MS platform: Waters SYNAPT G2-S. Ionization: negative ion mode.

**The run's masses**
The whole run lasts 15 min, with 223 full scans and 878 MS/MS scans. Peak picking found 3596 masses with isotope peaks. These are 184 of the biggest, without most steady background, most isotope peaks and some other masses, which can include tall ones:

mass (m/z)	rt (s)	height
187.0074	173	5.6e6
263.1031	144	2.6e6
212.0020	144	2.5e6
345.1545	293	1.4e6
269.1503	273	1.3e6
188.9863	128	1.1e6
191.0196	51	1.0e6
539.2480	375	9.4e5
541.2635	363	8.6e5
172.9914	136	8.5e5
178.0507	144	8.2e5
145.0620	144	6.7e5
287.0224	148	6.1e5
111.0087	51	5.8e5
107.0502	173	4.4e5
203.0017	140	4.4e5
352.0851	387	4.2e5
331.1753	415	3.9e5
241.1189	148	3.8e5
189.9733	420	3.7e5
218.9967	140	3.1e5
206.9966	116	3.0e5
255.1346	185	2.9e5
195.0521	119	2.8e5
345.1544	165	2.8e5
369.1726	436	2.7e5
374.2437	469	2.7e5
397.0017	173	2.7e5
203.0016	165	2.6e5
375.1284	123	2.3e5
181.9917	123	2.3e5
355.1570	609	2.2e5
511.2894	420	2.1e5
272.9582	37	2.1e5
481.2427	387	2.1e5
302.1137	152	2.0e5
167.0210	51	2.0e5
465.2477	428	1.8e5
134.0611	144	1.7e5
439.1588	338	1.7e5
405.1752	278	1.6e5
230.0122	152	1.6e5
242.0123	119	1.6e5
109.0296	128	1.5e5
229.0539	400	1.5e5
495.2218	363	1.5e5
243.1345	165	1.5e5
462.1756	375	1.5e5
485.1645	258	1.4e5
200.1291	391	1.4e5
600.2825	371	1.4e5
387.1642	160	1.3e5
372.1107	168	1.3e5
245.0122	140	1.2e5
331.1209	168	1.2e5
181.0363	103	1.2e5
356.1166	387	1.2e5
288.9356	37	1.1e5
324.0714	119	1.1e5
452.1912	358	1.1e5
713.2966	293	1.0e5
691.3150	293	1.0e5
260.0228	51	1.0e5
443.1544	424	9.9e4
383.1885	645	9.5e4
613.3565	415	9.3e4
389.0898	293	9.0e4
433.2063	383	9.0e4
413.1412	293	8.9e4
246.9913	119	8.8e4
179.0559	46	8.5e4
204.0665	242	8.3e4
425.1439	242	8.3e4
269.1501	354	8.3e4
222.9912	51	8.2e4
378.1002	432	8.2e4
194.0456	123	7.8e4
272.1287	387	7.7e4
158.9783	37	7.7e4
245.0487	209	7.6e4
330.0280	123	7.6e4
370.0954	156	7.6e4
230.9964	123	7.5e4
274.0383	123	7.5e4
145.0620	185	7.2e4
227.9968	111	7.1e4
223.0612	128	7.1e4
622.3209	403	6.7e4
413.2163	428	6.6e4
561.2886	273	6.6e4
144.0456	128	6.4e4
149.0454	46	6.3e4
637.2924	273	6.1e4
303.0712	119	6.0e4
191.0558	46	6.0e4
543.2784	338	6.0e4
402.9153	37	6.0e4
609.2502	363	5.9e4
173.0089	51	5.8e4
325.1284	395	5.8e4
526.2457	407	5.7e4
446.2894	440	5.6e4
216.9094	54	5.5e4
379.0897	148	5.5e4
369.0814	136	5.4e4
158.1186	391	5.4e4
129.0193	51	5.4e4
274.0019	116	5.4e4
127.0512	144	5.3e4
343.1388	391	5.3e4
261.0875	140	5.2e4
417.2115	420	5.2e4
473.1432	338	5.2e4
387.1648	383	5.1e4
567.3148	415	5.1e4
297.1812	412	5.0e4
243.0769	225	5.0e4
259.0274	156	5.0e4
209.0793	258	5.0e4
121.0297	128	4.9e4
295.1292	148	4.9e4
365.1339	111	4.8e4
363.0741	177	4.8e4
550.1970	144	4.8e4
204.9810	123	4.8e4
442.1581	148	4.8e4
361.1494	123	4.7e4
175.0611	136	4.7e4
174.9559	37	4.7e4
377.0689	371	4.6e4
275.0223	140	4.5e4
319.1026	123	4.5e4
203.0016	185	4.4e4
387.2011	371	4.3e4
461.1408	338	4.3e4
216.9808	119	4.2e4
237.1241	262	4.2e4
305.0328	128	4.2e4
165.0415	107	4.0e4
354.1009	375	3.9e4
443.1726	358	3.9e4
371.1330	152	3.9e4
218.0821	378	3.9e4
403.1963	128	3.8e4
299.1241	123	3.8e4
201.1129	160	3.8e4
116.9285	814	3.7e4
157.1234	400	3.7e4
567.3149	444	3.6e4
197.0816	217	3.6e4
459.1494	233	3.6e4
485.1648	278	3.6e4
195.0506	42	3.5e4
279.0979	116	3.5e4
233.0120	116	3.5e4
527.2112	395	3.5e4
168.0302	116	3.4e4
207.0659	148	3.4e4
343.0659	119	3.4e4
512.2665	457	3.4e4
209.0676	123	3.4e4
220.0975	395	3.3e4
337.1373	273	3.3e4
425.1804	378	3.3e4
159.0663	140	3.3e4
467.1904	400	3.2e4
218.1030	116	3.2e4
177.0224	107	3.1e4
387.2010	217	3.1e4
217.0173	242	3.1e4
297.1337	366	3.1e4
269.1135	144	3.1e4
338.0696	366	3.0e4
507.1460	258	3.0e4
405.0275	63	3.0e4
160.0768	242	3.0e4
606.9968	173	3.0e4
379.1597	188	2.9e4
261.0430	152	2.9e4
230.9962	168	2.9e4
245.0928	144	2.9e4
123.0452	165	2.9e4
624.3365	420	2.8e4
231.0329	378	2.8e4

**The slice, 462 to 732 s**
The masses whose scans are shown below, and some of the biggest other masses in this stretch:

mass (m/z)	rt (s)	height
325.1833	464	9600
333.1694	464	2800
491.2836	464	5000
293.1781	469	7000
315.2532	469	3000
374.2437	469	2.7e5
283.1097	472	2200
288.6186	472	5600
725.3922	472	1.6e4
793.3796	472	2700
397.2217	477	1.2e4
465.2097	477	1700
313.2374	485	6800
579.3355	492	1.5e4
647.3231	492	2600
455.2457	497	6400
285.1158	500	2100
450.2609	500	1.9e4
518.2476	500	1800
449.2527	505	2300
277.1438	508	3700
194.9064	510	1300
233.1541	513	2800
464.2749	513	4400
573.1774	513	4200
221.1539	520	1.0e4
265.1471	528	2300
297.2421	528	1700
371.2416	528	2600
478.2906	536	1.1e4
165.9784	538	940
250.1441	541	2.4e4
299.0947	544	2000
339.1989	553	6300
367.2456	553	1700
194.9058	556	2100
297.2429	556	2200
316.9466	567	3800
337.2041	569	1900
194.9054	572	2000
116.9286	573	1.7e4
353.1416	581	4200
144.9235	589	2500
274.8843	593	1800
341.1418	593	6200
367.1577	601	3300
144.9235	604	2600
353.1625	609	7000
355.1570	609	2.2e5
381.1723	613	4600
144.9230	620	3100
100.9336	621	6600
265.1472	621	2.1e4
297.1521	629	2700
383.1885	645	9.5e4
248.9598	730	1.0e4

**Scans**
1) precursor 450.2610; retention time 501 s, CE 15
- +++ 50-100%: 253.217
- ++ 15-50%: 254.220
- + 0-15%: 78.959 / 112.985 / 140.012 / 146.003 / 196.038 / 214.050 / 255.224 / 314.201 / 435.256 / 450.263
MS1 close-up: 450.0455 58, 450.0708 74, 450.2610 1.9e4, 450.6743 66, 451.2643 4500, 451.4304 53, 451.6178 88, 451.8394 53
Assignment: Fragments are those of a lysophosphatidylethanolamine. Mass fits LPE 16:1, C21H42NO7P, as [M-H]-.
Peak assignments:
196.038 = C5H11NO5P-
253.217 = C16H29O2-
450.263 = C21H41NO7P- precursor

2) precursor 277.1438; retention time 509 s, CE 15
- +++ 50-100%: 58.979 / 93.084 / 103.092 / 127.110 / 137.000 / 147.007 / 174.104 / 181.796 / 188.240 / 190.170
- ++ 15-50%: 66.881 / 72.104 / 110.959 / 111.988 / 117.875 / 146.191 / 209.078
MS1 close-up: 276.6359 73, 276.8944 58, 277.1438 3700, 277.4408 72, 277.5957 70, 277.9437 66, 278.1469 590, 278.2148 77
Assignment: Tentative composition C16H21O4-. Much of the strong signal is not assigned to this ion.

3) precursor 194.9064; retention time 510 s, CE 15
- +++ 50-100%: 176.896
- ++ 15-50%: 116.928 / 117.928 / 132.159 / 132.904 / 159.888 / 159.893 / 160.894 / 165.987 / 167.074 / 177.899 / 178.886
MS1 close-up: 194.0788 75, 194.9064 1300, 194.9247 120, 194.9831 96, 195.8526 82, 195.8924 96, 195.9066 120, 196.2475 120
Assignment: Reads as inorganic or metal-containing ion. This scan alone may not settle the call. (p = 0.78) The spectrum may be mixed.

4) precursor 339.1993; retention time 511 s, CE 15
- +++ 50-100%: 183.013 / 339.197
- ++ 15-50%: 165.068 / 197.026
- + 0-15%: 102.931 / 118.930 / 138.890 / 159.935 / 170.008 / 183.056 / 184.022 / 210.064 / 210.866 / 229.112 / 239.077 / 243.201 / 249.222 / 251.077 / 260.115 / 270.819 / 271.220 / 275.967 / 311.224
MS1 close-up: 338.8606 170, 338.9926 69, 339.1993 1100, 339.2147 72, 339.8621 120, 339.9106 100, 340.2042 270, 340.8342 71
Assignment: C19H31O3S-; most likely C19H32O3S as [M-H]-. No structure assigned. (p = 0.73) Likely class: Benzene and substituted derivatives. The spectrum may be mixed.
Peak assignments:
183.013 = C8H7O3S-
249.222 = C17H29O- loss of C2H2O2S
339.197 = C19H31O3S- precursor
Chance of each structure for C19H32O3S [M-H]-:
4-tridecylbenzenesulfonic acid, CCCCCCCCCCCCCc1ccc(S(=O)(=O)O)cc1: 0.46
something else: 0.54

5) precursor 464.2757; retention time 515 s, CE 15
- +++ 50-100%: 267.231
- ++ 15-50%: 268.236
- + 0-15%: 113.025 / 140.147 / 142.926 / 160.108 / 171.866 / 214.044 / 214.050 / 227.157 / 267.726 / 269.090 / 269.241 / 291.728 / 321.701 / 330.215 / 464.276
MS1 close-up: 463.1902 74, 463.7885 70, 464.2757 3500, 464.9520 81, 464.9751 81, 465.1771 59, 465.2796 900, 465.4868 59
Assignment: lysophosphatidylethanolamine; LPE 17:1; C22H44NO7P; [M-H]-. Double-bond position and branching are not determined.
Peak assignments:
267.231 = C17H31O2-
464.276 = C22H43NO7P- precursor

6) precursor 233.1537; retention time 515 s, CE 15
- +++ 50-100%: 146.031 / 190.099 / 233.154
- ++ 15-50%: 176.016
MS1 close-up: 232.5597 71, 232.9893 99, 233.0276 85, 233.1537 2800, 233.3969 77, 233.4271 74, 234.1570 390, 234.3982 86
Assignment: Tentative composition C15H21O2-.

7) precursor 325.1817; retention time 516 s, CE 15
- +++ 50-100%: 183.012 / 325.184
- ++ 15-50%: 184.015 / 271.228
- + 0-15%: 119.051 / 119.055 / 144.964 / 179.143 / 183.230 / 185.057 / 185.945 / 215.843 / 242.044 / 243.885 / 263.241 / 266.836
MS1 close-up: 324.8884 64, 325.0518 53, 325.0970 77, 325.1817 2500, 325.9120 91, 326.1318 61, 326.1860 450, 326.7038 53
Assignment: Probably not a sample metabolite as such: iron adduct ion, FeC12H33N2O4-. (p = 0.54)

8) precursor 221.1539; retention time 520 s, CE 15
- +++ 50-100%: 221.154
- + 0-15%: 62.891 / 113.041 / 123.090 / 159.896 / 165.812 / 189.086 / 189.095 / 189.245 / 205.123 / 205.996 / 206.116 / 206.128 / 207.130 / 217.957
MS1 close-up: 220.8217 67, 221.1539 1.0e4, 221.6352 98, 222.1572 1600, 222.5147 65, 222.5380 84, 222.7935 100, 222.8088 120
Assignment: C14H21O2-; most likely C14H22O2 as [M-H]-. No structure assigned.

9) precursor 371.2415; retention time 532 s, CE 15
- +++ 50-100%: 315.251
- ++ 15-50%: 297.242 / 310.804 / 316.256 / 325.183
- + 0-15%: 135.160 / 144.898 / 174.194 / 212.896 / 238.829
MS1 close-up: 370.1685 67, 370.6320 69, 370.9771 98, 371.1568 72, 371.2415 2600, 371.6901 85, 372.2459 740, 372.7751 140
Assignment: The ion is C20H35O6-. This scan alone may not settle the call. Much of the strong signal is not assigned to this ion.

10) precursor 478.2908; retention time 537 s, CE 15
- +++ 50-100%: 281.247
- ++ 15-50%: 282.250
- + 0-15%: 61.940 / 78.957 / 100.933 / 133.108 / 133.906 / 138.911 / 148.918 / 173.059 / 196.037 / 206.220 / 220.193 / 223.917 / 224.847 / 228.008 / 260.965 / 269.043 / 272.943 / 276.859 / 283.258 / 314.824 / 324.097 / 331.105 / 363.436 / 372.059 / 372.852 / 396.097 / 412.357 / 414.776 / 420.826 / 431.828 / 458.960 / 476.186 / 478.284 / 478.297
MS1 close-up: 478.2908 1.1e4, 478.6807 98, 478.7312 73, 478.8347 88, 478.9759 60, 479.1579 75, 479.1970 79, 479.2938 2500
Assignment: lysophosphatidylethanolamine; LPE 18:1; C23H46NO7P; [M-H]-.
Peak assignments:
196.037 = C5H11NO5P-
281.247 = C18H33O2-
478.297 = C23H45NO7P- precursor

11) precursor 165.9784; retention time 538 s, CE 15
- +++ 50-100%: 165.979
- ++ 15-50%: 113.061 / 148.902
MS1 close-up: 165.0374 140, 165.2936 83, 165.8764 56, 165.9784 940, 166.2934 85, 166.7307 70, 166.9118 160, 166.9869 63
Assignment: The ion is C7H4NS2-. This scan alone may not settle the call. The spectrum may be mixed.

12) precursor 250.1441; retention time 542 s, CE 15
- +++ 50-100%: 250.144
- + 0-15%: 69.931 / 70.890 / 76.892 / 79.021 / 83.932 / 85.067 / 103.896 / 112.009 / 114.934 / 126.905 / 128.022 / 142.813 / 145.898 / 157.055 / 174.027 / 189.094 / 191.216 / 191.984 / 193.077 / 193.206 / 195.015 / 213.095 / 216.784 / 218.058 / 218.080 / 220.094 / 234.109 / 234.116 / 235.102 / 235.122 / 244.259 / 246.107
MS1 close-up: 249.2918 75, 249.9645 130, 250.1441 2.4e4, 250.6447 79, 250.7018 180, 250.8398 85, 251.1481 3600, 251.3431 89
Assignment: Tentative composition C14H20NO3-.

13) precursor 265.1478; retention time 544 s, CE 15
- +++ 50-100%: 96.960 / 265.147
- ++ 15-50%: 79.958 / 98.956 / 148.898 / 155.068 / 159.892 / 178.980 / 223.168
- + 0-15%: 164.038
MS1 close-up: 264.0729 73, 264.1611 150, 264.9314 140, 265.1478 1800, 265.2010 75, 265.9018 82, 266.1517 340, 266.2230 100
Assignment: Tentative composition C12H25O4S-.

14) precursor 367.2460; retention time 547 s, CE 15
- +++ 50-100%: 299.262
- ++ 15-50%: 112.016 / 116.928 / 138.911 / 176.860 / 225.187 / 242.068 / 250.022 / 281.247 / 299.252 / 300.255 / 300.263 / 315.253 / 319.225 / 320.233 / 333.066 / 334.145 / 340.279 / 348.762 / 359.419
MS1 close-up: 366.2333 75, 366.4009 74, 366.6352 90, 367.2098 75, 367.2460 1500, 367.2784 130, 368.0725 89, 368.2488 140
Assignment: Tentative composition C19H36NaO5-. This ion alone may not settle the call. Much of the strong signal is not assigned to this ion.

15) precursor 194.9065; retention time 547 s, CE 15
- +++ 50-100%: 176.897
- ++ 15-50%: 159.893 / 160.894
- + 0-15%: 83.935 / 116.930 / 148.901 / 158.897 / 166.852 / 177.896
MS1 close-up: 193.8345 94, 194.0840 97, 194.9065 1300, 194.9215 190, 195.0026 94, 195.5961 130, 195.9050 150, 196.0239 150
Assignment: Reads as inorganic or metal-containing ion. (p = 0.80) The spectrum may be mixed.

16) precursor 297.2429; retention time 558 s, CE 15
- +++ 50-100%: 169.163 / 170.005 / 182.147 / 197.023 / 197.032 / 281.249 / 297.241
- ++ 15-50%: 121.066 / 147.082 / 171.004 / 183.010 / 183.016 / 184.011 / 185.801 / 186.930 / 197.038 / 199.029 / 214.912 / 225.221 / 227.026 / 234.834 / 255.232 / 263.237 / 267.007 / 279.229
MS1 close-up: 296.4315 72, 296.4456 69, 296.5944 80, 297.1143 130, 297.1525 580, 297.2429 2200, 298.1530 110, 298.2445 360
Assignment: The ion is C18H33O3-.

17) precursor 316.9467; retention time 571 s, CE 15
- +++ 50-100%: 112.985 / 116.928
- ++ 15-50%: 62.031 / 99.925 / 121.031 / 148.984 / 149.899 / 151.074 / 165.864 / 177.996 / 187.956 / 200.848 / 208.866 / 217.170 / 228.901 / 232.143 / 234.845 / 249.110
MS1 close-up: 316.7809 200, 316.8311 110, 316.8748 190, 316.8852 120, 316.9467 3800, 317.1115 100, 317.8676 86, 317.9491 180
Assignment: Reads as inorganic or metal-containing ion. This scan alone may not settle the call. (p = 0.78)

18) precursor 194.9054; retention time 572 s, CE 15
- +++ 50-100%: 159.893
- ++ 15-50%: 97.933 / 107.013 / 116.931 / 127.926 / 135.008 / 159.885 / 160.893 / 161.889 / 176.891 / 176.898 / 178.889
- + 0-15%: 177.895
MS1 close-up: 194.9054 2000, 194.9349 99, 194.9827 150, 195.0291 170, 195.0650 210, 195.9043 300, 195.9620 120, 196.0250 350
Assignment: Reads as inorganic or metal-containing ion. This scan alone may not settle the call. (p = 0.78) The spectrum may be mixed.

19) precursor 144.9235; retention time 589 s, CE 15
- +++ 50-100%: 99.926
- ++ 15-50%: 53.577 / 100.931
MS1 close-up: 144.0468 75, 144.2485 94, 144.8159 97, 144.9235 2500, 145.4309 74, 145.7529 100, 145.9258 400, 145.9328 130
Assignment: Reads as inorganic or metal-containing ion. This scan alone may not settle the call. (p = 0.78)

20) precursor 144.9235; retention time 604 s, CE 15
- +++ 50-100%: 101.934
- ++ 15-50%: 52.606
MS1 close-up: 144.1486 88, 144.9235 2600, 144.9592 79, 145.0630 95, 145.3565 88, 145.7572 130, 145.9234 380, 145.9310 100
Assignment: Reads as inorganic or metal-containing ion. This scan alone may not settle the call. (p = 0.77)

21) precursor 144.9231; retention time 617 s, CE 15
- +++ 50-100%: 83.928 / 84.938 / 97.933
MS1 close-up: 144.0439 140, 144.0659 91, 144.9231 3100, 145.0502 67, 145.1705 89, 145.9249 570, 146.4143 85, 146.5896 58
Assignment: Reads as inorganic or metal-containing ion. This scan alone may not settle the call. (p = 0.78)

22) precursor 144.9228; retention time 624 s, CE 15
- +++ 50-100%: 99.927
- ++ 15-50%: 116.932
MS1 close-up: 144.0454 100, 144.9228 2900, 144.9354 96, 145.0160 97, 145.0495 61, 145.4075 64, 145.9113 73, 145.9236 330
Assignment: Reads as metal adduct ion. (p = 0.77)

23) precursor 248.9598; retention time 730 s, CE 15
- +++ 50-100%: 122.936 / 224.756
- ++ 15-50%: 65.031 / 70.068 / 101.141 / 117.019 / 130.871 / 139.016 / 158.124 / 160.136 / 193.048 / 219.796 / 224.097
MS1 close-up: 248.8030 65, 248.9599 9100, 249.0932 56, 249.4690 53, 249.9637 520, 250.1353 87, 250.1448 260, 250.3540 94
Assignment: Unassigned.

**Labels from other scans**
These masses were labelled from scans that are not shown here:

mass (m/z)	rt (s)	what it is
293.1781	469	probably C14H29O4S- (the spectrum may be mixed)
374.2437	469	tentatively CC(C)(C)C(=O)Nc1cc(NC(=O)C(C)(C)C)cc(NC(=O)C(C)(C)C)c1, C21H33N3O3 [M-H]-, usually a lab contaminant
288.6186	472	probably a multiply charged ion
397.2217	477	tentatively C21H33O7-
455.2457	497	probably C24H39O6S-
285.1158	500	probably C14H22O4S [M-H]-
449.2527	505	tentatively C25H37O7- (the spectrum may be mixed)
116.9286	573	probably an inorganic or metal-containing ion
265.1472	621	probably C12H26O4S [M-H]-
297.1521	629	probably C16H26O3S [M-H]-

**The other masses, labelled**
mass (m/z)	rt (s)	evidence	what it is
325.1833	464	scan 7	probably an iron adduct ion
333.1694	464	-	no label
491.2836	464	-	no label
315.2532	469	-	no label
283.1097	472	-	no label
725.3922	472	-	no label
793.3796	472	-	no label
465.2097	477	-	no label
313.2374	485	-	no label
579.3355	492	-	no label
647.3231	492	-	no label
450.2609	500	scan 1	LPE 16:1, C21H42NO7P [M-H]-
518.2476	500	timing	probably [M-H+HCOONa]- of the molecule that gives 450.2609 (LPE 16:1)
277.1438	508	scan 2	tentatively C16H21O4- (the spectrum may be mixed)
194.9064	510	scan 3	probably an inorganic or metal-containing ion
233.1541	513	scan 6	tentatively C15H21O2-
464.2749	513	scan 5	LPE 17:1, C22H44NO7P [M-H]-
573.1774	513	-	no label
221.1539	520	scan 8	probably C14H22O2 [M-H]-
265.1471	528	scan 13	tentatively C12H25O4S-
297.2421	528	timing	probably an in-source fragment of the molecule that gives 371.2416 (C20H35O6-)
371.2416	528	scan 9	probably C20H35O6- (the spectrum may be mixed)
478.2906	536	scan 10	LPE 18:1, C23H46NO7P [M-H]-
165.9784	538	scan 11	probably C7H4NS2- (the spectrum may be mixed)
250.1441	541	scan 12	tentatively C14H20NO3-
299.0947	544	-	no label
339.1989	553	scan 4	probably C19H32O3S [M-H]- (the spectrum may be mixed)
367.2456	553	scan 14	tentatively C19H36NaO5- (the spectrum may be mixed)
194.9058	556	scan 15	probably an inorganic or metal-containing ion
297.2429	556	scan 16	probably C18H33O3-
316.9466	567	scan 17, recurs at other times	probably an inorganic or metal-containing ion (perhaps background, or a peak's tail)
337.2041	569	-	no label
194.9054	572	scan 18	probably an inorganic or metal-containing ion
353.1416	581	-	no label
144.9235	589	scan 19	probably an inorganic or metal-containing ion
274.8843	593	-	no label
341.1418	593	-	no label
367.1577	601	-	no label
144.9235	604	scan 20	probably an inorganic or metal-containing ion
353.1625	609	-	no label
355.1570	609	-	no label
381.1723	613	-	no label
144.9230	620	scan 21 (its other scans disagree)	probably an inorganic or metal-containing ion
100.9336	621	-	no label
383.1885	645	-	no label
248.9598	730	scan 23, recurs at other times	no label (perhaps background, or a peak's tail)

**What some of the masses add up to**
- At 500 s, 2 masses probably come from one molecule, LPE 16:1 (C21H42NO7P): 450.2609 [M-H]- and 518.2476 [M-H+HCOONa]-.